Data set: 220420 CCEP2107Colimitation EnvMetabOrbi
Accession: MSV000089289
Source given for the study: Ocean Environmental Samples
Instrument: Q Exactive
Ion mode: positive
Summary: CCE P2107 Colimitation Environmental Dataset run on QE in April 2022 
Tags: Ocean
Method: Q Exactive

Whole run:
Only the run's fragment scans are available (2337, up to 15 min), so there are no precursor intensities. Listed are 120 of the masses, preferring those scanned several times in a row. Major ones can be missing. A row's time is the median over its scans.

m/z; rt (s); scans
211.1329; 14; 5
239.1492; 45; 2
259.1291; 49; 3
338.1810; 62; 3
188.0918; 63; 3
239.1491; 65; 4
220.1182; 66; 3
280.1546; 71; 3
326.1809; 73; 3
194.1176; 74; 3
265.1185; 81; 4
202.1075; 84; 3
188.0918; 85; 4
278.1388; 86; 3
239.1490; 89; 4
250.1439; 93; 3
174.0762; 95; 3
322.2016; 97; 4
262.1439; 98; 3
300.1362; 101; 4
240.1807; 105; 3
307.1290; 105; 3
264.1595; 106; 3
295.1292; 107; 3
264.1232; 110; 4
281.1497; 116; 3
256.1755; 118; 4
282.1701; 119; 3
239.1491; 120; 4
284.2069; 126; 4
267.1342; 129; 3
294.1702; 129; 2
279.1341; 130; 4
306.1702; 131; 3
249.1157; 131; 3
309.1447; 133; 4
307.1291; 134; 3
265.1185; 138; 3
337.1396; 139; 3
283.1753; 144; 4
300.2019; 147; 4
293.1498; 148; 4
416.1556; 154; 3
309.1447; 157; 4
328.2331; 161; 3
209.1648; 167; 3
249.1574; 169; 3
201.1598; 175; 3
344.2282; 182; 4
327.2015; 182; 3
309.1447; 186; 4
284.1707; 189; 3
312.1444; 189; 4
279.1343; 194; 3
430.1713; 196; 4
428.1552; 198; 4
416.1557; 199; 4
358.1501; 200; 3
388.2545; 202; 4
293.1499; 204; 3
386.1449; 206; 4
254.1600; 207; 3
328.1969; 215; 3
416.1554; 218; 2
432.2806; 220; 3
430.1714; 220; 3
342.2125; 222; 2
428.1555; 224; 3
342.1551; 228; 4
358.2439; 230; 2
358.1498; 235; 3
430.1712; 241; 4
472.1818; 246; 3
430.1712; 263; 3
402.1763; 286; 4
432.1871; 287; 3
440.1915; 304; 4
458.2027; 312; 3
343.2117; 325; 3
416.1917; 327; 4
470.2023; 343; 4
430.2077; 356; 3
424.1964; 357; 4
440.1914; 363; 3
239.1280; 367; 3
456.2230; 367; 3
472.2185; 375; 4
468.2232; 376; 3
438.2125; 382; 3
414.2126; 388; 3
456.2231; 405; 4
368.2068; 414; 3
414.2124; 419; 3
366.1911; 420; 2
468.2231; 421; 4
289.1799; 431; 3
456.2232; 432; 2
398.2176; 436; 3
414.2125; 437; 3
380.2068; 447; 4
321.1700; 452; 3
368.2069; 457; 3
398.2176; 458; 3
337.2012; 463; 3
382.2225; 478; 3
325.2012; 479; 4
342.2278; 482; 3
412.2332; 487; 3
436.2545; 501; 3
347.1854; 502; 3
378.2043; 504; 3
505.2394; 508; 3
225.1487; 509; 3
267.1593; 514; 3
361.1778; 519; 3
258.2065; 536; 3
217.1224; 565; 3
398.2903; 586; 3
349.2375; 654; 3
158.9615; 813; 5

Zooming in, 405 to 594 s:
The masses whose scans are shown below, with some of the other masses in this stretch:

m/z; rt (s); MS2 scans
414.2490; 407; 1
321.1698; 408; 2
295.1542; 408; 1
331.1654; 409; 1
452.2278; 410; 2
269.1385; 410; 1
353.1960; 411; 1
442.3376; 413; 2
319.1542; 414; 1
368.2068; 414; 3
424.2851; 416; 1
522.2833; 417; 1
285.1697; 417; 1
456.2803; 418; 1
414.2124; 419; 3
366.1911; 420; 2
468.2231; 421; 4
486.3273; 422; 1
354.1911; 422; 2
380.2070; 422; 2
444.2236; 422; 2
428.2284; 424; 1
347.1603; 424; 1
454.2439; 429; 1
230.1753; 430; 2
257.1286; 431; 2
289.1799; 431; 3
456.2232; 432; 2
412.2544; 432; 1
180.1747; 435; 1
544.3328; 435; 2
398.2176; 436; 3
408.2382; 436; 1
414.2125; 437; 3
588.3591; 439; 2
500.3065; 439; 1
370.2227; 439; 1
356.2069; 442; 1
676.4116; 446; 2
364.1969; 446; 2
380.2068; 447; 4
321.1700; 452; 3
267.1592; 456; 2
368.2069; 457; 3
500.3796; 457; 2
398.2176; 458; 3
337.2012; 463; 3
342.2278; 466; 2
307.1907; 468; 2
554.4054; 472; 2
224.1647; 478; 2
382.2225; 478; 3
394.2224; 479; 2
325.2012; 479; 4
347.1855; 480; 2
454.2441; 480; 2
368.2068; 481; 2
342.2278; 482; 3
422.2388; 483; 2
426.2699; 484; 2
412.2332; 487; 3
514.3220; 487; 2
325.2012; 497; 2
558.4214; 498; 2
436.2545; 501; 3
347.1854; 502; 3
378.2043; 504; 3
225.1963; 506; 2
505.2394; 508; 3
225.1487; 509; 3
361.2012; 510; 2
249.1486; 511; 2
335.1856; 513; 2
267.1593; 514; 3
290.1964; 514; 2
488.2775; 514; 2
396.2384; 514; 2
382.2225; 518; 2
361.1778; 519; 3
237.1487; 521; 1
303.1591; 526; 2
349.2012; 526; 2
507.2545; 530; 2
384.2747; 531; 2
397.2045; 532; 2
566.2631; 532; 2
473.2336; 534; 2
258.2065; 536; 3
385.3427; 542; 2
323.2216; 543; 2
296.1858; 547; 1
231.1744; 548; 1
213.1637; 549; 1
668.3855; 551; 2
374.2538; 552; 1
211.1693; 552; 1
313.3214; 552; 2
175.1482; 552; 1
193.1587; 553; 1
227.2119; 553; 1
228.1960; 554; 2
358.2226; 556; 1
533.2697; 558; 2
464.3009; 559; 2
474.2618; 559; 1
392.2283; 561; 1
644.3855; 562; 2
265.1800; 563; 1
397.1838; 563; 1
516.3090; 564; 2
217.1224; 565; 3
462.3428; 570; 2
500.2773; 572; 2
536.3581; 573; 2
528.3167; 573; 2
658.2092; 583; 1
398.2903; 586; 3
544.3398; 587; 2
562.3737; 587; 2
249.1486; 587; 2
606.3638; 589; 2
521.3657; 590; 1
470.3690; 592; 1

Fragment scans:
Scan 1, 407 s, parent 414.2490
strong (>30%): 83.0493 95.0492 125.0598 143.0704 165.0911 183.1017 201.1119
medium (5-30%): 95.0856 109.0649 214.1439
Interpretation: Ion C21H36NO7+, likely [M+H]+ of C21H35NO7; structure open. (p = 0.90)

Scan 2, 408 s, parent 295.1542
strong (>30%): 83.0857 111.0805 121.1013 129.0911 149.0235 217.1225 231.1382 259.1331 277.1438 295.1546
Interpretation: Fragments: 277.1438 C16H21O4+, 231.1382 C15H19O2+, 149.0235 C8H5O3+, 129.0911 C7H13O2+. Ion C16H23O5+, likely [M+H]+ of C16H22O5; structure open. (p = 0.87)

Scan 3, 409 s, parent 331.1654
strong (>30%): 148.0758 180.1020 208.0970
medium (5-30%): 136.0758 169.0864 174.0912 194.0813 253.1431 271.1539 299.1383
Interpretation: Assigned product ions: 208.0970 C11H14NO3+, 194.0813 C10H12NO3+, 180.1020 C10H14NO2+, 169.0864 C9H13O3+, 148.0758 C9H10NO+, 136.0758 C8H10NO+. Composition C18H23N2O4+; not identified further. (p = 1.00)

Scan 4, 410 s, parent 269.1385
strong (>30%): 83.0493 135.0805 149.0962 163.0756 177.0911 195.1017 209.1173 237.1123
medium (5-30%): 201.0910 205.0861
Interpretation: Fragments: 237.1123 C13H17O4+, 195.1017 C11H15O3+. Composition C14H21O5+; not identified further. (p = 1.00)

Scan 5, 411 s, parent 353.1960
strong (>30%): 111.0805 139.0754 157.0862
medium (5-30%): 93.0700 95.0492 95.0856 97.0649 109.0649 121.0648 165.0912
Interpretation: Assigned ions: 157.0862 C8H13O3+, 139.0754 C8H11O2+, 111.0805 C7H11O+, 97.0649 C6H9O+, 95.0492 C6H7O+, 93.0700 C7H9+. Ion C19H29O6+, likely [M+H]+ of C19H28O6; structure open. (p = 0.94)

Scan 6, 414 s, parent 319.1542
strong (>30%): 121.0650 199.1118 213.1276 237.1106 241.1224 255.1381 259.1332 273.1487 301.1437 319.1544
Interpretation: Peaks explained: 301.1437 C18H21O4+, 259.1332 C16H19O3+, 255.1381 C17H19O2+, 241.1224 C16H17O2+. Composition C18H23O5+; not identified further. (p = 1.00)

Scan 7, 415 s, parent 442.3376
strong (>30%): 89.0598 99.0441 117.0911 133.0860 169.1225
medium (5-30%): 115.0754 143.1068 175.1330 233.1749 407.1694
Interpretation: Assigned product ions: 169.1225 C10H17O2+, 117.0911 C6H13O2+, 89.0598 C4H9O2+. Ion C21H48NO8+, likely [M+NH4]+ of C21H44O8; structure open. (p = 0.97)

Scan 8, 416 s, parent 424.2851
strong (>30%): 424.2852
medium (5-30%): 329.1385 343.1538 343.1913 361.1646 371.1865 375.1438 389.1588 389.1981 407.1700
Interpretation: No confident formula. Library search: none.

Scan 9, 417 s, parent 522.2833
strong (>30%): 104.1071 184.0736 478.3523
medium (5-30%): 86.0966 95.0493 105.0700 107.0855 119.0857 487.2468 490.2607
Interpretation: Neutral losses: H2O + NH3 to 487.2468. By mass alone: 119.0857 C9H11+, 105.0700 C8H9+, 104.1071 C5H14NO+, 95.0493 C6H7O+, 86.0966 C5H12N+. No confident formula. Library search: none.

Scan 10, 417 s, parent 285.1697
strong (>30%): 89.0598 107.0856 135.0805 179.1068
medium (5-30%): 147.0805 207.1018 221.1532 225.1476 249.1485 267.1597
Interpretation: Neutral losses: H2O to 267.1597, 2 H2O to 249.1485, C2H4O2 to 225.1476, CH2O2 + H2O to 221.1532. Assigned product ions: 267.1597 C15H23O4+, 249.1485 C15H21O3+, 179.1068 C11H15O2+, 135.0805 C9H11O+, 107.0856 C8H11+, 89.0598 C4H9O2+. Ion C15H25O5+, likely [M+H]+ of C15H24O5; structure open. (p = 0.88).
Candidates for C15H24O5 [M+H]+, with the chance of each:
  2-[2-[2-[2-(4-methylphenoxy)ethoxy]ethoxy]ethoxy]ethanol, Cc1ccc(OCCOCCOCCOCCO)cc1, p=0.07
  2-[2-[2-[2-(3-methylphenoxy)ethoxy]ethoxy]ethoxy]ethanol, Cc1cccc(OCCOCCOCCOCCO)c1, p=0.03
  something else, p=0.90

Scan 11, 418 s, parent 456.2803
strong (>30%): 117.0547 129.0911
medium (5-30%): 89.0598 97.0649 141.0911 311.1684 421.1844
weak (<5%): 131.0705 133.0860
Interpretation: Assigned ions: 129.0911 C7H13O2+, 117.0547 C5H9O3+. Ion C20H42NO10+, likely [M+NH4]+ of C20H38O10; structure open. (p = 0.98) Likely class: Carboxylic acids and derivatives.

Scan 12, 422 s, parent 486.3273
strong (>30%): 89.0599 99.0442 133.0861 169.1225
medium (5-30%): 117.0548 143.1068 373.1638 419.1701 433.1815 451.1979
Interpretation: Assigned ions: 169.1225 C10H17O2+, 143.1068 C8H15O2+, 133.0861 C6H13O3+, 117.0548 C5H9O3+, 99.0442 C5H7O2+, 89.0599 C4H9O2+. Ion C22H48NO10+, likely [M+NH4]+ of C22H44O10; structure open. (p = 0.89)

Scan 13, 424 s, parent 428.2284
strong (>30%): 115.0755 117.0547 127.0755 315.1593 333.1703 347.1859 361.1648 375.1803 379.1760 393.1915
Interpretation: Assigned ions: 393.1915 C21H29O7+, 117.0547 C5H9O3+, 115.0755 C6H11O2+. Ion C21H34NO8+, likely [M+NH4]+ of C21H30O8; structure open. (p = 0.93)

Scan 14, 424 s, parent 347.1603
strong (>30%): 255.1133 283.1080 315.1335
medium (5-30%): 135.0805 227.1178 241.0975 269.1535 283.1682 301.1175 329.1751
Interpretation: Peaks explained: 315.1335 C17H19N2O4+, 283.1080 C16H15N2O3+, 255.1133 C15H15N2O2+. Ion C18H23N2O5+, likely [M+H]+ of C18H22N2O5; structure open. (p = 0.90)

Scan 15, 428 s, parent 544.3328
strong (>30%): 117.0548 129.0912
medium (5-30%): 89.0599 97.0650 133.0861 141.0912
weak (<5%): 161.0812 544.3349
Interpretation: Fragment formulas: 129.0912 C7H13O2+, 117.0548 C5H9O3+. Ion C24H50NO12+, likely [M+NH4]+ of C24H46O12; structure open. (p = 0.99)

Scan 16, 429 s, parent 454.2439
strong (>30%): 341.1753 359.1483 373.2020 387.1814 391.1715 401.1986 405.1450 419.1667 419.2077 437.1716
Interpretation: Assigned ions: 419.2077 C23H31O7+, 387.1814 C22H27O6+, 341.1753 C21H25O4+. Ion C23H36NO8+, likely [M+NH4]+ of C23H32O8; structure open. (p = 0.97)

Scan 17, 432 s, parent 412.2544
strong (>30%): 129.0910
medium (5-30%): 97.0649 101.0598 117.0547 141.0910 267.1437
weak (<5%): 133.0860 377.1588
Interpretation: Peaks explained: 141.0910 C8H13O2+, 129.0910 C7H13O2+, 117.0547 C5H9O3+, 101.0598 C5H9O2+. Ion C18H38NO9+, likely [M+NH4]+ of C18H34O9; structure open. (p = 0.98) Likely class: Carboxylic acids and derivatives.

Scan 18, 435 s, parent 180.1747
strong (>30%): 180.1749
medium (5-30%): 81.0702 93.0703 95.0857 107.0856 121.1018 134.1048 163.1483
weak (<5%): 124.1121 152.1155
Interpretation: Peaks explained: 163.1483 C12H19+, 121.1018 C9H13+, 107.0856 C8H11+, 95.0857 C7H11+, 93.0703 C7H9+, 81.0702 C6H9+. Composition C12H22N+; not identified further. (p = 1.00)

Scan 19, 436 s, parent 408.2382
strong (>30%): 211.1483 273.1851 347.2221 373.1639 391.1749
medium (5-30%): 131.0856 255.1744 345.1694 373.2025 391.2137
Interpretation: Assigned ions: 347.2221 C21H31O4+, 273.1851 C18H25O2+, 255.1744 C18H23O+, 211.1483 C16H19+. Ion C22H34NO6+, likely [M+NH4]+ of C22H30O6; structure open. (p = 0.98)

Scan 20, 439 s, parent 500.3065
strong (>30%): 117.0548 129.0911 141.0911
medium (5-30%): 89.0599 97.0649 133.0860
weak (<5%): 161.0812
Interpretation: Assigned ions: 141.0911 C8H13O2+, 129.0911 C7H13O2+, 117.0548 C5H9O3+. Ion C22H46NO11+, likely [M+NH4]+ of C22H42O11; structure open. (p = 0.98) Likely class: Carboxylic acids and derivatives.

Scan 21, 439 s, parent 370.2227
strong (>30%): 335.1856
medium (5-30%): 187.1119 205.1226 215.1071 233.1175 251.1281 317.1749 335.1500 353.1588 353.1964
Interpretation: Ion C19H32NO6+, likely [M+NH4]+ of C19H28O6; structure open. (p = 0.98)

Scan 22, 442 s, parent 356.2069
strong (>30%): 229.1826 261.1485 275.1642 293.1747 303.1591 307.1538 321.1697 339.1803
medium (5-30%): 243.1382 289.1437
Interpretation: Composition C18H30NO6+; not identified further. (p = 1.00)

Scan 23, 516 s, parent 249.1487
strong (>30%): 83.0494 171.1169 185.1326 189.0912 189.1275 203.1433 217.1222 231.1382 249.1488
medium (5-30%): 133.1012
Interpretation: Peaks explained: 231.1382 C15H19O2+, 189.1275 C13H17O+. Composition C15H21O3+; not identified further. (p = 1.00)

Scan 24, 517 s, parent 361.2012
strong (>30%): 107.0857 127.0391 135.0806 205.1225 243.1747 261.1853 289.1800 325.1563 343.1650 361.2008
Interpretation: Assigned product ions: 261.1853 C17H25O2+, 127.0391 C6H7O3+. Composition C21H29O5+; not identified further. (p = 0.99)

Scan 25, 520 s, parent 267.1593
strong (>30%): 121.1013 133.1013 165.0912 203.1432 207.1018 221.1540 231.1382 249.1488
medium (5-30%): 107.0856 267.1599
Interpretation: Composition C15H23O4+; not identified further. (p = 1.00) Likely class: Prenol lipids.

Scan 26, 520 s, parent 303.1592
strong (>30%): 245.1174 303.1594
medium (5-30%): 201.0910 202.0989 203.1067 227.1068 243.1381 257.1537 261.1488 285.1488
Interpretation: Assigned ions: 245.1174 C15H17O3+, 203.1067 C13H15O2+. Composition C18H23O4+; not identified further. (p = 1.00)

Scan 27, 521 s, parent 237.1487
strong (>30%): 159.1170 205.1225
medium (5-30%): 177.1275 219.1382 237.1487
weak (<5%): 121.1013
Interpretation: Ion C14H21O3+, likely [M+H]+ of C14H20O3; structure open. (p = 0.94)

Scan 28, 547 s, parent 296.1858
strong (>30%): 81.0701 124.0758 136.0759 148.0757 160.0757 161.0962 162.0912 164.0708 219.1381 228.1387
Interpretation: Assigned product ions: 136.0759 C8H10NO+, 124.0758 C7H10NO+. Composition C16H26NO4+; not identified further. (p = 1.00)

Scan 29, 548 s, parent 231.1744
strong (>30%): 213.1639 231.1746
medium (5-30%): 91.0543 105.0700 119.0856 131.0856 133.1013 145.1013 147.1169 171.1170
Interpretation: Peaks explained: 213.1639 C16H21+, 147.1169 C11H15+. Composition C16H23O+; not identified further. (p = 1.00)

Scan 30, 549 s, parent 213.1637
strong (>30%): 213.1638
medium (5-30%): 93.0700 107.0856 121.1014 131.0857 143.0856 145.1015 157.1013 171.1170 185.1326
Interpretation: Assigned product ions: 171.1170 C13H15+, 157.1013 C12H13+, 131.0857 C10H11+. Composition C16H21+; not identified further. (p = 1.00)

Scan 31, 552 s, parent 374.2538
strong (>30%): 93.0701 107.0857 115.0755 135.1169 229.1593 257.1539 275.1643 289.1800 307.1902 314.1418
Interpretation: Fragment formulas: 289.1800 C18H25O3+, 93.0701 C7H9+. Composition C19H36NO6+; not identified further. (p = 0.97)

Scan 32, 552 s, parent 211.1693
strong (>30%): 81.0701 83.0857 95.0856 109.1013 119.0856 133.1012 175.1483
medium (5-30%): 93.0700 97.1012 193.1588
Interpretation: Fragment formulas: 175.1483 C13H19+, 109.1013 C8H13+, 95.0856 C7H11+. Level 3: related to the [M+H-H2O]+ ion of 3-hydroxylauric acid, CCCCCCCCCC(O)CC(=O)O, with +C (+12.0000 Da). That gives C13H23O2+. The formula is firmer than the structure.

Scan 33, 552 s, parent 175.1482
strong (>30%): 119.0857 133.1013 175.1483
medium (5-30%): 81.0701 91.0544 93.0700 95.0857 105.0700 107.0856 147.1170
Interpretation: Assigned product ions: 133.1013 C10H13+, 119.0857 C9H11+. Composition C13H19+; not identified further. (p = 1.00)

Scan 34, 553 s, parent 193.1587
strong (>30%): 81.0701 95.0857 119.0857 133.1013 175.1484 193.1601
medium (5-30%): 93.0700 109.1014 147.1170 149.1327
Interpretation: Assigned product ions: 175.1484 C13H19+, 133.1013 C10H13+, 119.0857 C9H11+, 95.0857 C7H11+. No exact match. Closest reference: FA 14:1 ([M+H-H2O]+ 209.1900), shifted by -16.0313 (-CH4). That gives C13H21O+. The formula is firmer than the structure.

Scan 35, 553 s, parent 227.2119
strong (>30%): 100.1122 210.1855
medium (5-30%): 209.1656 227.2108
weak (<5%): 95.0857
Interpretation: Peaks explained: 210.1855 C13H24NO+, 100.1122 C6H14N+, 95.0857 C7H11+. Ion C13H27N2O+, likely [M+H]+ of C13H26N2O; structure open. (p = 0.80)

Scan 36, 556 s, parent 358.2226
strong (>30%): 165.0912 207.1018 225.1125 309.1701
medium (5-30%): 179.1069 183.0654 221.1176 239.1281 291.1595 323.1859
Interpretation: Peaks explained: 323.1859 C18H27O5+, 309.1701 C17H25O5+, 291.1595 C17H23O4+, 225.1125 C12H17O4+, 179.1069 C11H15O2+, 165.0912 C10H13O2+. Ion C18H32NO6+, likely [M+NH4]+ of C18H28O6; structure open. (p = 0.99)

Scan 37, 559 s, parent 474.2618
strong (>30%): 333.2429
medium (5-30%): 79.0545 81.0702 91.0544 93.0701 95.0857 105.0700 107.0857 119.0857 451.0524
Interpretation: Assigned product ions: 333.2429 C21H33O3+, 119.0857 C9H11+, 81.0702 C6H9+. [M+H]+ of LPE 18:4, C23H40NO7P (rule-based lipid annotation). Double-bond position and branching are not determined.

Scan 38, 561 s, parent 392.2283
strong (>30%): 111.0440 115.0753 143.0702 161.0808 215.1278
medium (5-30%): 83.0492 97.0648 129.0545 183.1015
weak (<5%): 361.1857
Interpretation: Fragments: 215.1278 C11H19O4+, 161.0808 C7H13O4+, 143.0702 C7H11O3+, 129.0545 C6H9O3+, 115.0753 C6H11O2+, 111.0440 C6H7O2+. Ion C18H34NO8+, likely [M+NH4]+ of C18H30O8; structure open. (p = 1.00).
Candidates for C18H30O8 [M+NH4]+, with the chance of each:
  COC(=O)CCCCC(=O)OCCCCOC(=O)CCCCC(=O)OC, p=0.31
  something else, p=0.69

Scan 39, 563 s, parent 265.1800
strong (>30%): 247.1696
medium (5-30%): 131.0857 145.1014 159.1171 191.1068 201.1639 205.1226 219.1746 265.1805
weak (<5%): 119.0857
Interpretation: Fragment formulas: 247.1696 C16H23O2+, 205.1226 C13H17O2+, 201.1639 C15H21+, 191.1068 C12H15O2+, 159.1171 C12H15+, 145.1014 C11H13+. Ion C16H25O3+, likely [M+H]+ of C16H24O3; structure open. (p = 0.90)

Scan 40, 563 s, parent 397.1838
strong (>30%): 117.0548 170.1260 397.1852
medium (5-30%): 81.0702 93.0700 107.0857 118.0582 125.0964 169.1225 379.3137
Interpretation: Comes out with scan 38, and together they fit one molecule, C18H30O8, as [M+NH4]+ there and [M+Na]+ here. That would make the ion C18H30NaO8+.

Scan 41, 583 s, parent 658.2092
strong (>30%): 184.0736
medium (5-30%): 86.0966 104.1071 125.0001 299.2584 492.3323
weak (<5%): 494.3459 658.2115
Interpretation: By mass alone: 104.1071 C5H14NO+, 86.0966 C5H12N+. No confident formula. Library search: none.

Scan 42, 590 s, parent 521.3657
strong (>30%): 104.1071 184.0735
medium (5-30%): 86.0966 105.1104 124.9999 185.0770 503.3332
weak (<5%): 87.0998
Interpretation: By mass alone: 104.1071 C5H14NO+, 86.0966 C5H12N+. No confident formula. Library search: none.

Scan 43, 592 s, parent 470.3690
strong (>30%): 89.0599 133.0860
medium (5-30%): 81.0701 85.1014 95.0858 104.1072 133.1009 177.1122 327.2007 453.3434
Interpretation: Neutral losses: NH3 to 453.3434. Assigned ions: 453.3434 C23H49O8+, 133.0860 C6H13O3+, 89.0599 C4H9O2+, 85.1014 C6H13+. Tentatively CCCCCCCCCOCCOCCOCCOCCOCCOCCOCCO or a related isomer (C23H48O8, [M+NH4]+). (p = 0.51).
Candidates for C23H48O8 [M+NH4]+, with the chance of each:
  CCCCCCCCCOCCOCCOCCOCCOCCOCCOCCO, p=0.22
  something else, p=0.78

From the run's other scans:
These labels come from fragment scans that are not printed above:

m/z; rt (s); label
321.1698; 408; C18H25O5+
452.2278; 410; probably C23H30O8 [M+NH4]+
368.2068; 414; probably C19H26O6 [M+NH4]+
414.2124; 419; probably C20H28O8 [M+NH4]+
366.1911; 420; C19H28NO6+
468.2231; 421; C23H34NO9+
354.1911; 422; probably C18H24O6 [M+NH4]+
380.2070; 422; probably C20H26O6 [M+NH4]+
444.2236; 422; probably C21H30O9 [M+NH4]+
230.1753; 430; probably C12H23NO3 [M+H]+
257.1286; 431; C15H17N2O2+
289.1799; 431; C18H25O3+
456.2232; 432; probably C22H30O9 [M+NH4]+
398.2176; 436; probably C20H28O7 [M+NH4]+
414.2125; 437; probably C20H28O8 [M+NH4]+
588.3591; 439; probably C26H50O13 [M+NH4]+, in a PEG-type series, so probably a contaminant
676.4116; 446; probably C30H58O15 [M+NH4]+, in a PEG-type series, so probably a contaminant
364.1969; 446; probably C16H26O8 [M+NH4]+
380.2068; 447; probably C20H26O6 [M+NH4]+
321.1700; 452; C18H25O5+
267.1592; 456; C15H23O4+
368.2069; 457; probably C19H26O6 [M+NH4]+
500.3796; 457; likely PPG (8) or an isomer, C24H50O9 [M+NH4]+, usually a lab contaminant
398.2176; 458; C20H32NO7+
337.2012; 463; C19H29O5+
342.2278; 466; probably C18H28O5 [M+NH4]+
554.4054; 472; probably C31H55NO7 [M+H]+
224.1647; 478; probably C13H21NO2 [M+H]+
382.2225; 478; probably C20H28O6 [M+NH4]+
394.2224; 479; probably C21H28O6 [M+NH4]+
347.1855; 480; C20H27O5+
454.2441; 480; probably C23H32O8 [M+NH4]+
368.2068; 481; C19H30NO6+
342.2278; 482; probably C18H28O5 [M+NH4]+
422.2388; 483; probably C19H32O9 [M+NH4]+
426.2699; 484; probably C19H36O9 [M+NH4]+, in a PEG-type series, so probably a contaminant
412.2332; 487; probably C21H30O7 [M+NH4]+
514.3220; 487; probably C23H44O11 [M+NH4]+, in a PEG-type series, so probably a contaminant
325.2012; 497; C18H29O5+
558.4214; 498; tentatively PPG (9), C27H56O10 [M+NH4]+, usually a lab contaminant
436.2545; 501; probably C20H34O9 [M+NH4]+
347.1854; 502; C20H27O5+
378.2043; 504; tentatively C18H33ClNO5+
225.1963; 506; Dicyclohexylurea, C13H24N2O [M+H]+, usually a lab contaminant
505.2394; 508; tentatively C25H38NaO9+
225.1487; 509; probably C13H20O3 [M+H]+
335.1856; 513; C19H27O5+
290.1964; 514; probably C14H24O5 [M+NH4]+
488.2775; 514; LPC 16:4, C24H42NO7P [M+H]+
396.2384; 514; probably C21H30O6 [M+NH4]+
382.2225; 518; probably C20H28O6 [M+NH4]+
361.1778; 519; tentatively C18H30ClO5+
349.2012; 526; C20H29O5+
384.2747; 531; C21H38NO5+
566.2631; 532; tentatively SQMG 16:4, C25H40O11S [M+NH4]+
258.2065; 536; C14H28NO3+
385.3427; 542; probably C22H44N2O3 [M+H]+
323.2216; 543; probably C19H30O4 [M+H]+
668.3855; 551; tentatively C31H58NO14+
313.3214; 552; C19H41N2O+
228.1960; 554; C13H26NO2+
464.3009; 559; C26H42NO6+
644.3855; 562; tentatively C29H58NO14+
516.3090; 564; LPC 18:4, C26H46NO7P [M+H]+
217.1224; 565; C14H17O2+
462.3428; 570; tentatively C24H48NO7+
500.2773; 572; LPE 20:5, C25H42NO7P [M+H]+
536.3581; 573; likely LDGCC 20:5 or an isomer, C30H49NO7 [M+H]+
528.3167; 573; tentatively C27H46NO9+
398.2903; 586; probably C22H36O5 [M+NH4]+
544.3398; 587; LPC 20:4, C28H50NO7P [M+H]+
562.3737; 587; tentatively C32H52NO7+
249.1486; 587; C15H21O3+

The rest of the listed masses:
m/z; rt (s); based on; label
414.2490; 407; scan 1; probably C21H35NO7 [M+H]+
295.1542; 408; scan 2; probably C16H22O5 [M+H]+
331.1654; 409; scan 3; C18H23N2O4+
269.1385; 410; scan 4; C14H21O5+
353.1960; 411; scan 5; probably C19H28O6 [M+H]+
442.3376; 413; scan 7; probably C21H44O8 [M+NH4]+
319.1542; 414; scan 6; C18H23O5+
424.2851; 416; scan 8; no label
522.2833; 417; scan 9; no label
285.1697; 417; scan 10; probably C15H24O5 [M+H]+
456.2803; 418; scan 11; probably C20H38O10 [M+NH4]+, in a PEG-type series, so probably a contaminant
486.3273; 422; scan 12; probably C22H44O10 [M+NH4]+
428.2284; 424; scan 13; probably C21H30O8 [M+NH4]+
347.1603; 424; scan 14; probably C18H22N2O5 [M+H]+
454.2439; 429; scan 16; probably C23H32O8 [M+NH4]+
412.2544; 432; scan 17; probably C18H34O9 [M+NH4]+, in a PEG-type series, so probably a contaminant
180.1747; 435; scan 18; C12H22N+
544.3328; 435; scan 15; probably C24H46O12 [M+NH4]+, in a PEG-type series, so probably a contaminant
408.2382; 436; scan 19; probably C22H30O6 [M+NH4]+
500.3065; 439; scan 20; probably C22H42O11 [M+NH4]+, in a PEG-type series, so probably a contaminant
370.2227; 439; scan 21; probably C19H28O6 [M+NH4]+
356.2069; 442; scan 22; C18H30NO6+
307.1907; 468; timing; probably [M+H-H2O]+ of the molecule that gives 342.2278 (C18H28O5)
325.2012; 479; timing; probably [M+H]+ of the molecule that gives 342.2278 (C18H28O5)
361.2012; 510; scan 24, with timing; probably [M+H-H2O]+ of the molecule that gives 396.2384 (C21H30O6)
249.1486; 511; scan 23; C15H21O3+
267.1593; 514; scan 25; C15H23O4+
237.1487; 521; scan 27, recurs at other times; probably C14H20O3 [M+H]+ (perhaps background, or a peak's tail)
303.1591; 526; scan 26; C18H23O4+
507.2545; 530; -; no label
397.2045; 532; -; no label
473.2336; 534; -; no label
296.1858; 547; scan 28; C16H26NO4+
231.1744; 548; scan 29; C16H23O+
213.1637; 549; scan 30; C16H21+
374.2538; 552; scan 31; C19H36NO6+
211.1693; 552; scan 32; C13H23O2+
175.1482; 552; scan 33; C13H19+
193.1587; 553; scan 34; C13H21O+
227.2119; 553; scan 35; probably C13H26N2O [M+H]+
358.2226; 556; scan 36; probably C18H28O6 [M+NH4]+
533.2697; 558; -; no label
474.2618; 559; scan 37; LPE 18:4, C23H40NO7P [M+H]+
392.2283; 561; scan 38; probably C18H30O8 [M+NH4]+
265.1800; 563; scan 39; probably C16H24O3 [M+H]+
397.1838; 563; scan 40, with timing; probably [M+Na]+ of the molecule that gives 392.2283 (C18H30O8)
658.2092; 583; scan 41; no label
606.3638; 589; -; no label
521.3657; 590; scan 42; no label
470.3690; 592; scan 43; tentatively CCCCCCCCCOCCOCCOCCOCCOCCOCCOCCO or an isomer, C23H48O8 [M+NH4]+, usually a lab contaminant

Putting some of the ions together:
- At 466 s, 2 masses probably come from one molecule, C18H28O5: 342.2278 [M+NH4]+ and 307.1907 [M+H-H2O]+.
- At 482 s, 2 masses probably come from one molecule, C18H28O5: 342.2278 [M+NH4]+ and 325.2012 [M+H]+.
- At 514 s, 2 masses probably come from one molecule, C21H30O6: 396.2384 [M+NH4]+ and 361.2012 [M+H-H2O]+.
- At 561 s, 2 masses probably come from one molecule, C18H30O8: 392.2283 [M+NH4]+ and 397.1838 [M+Na]+.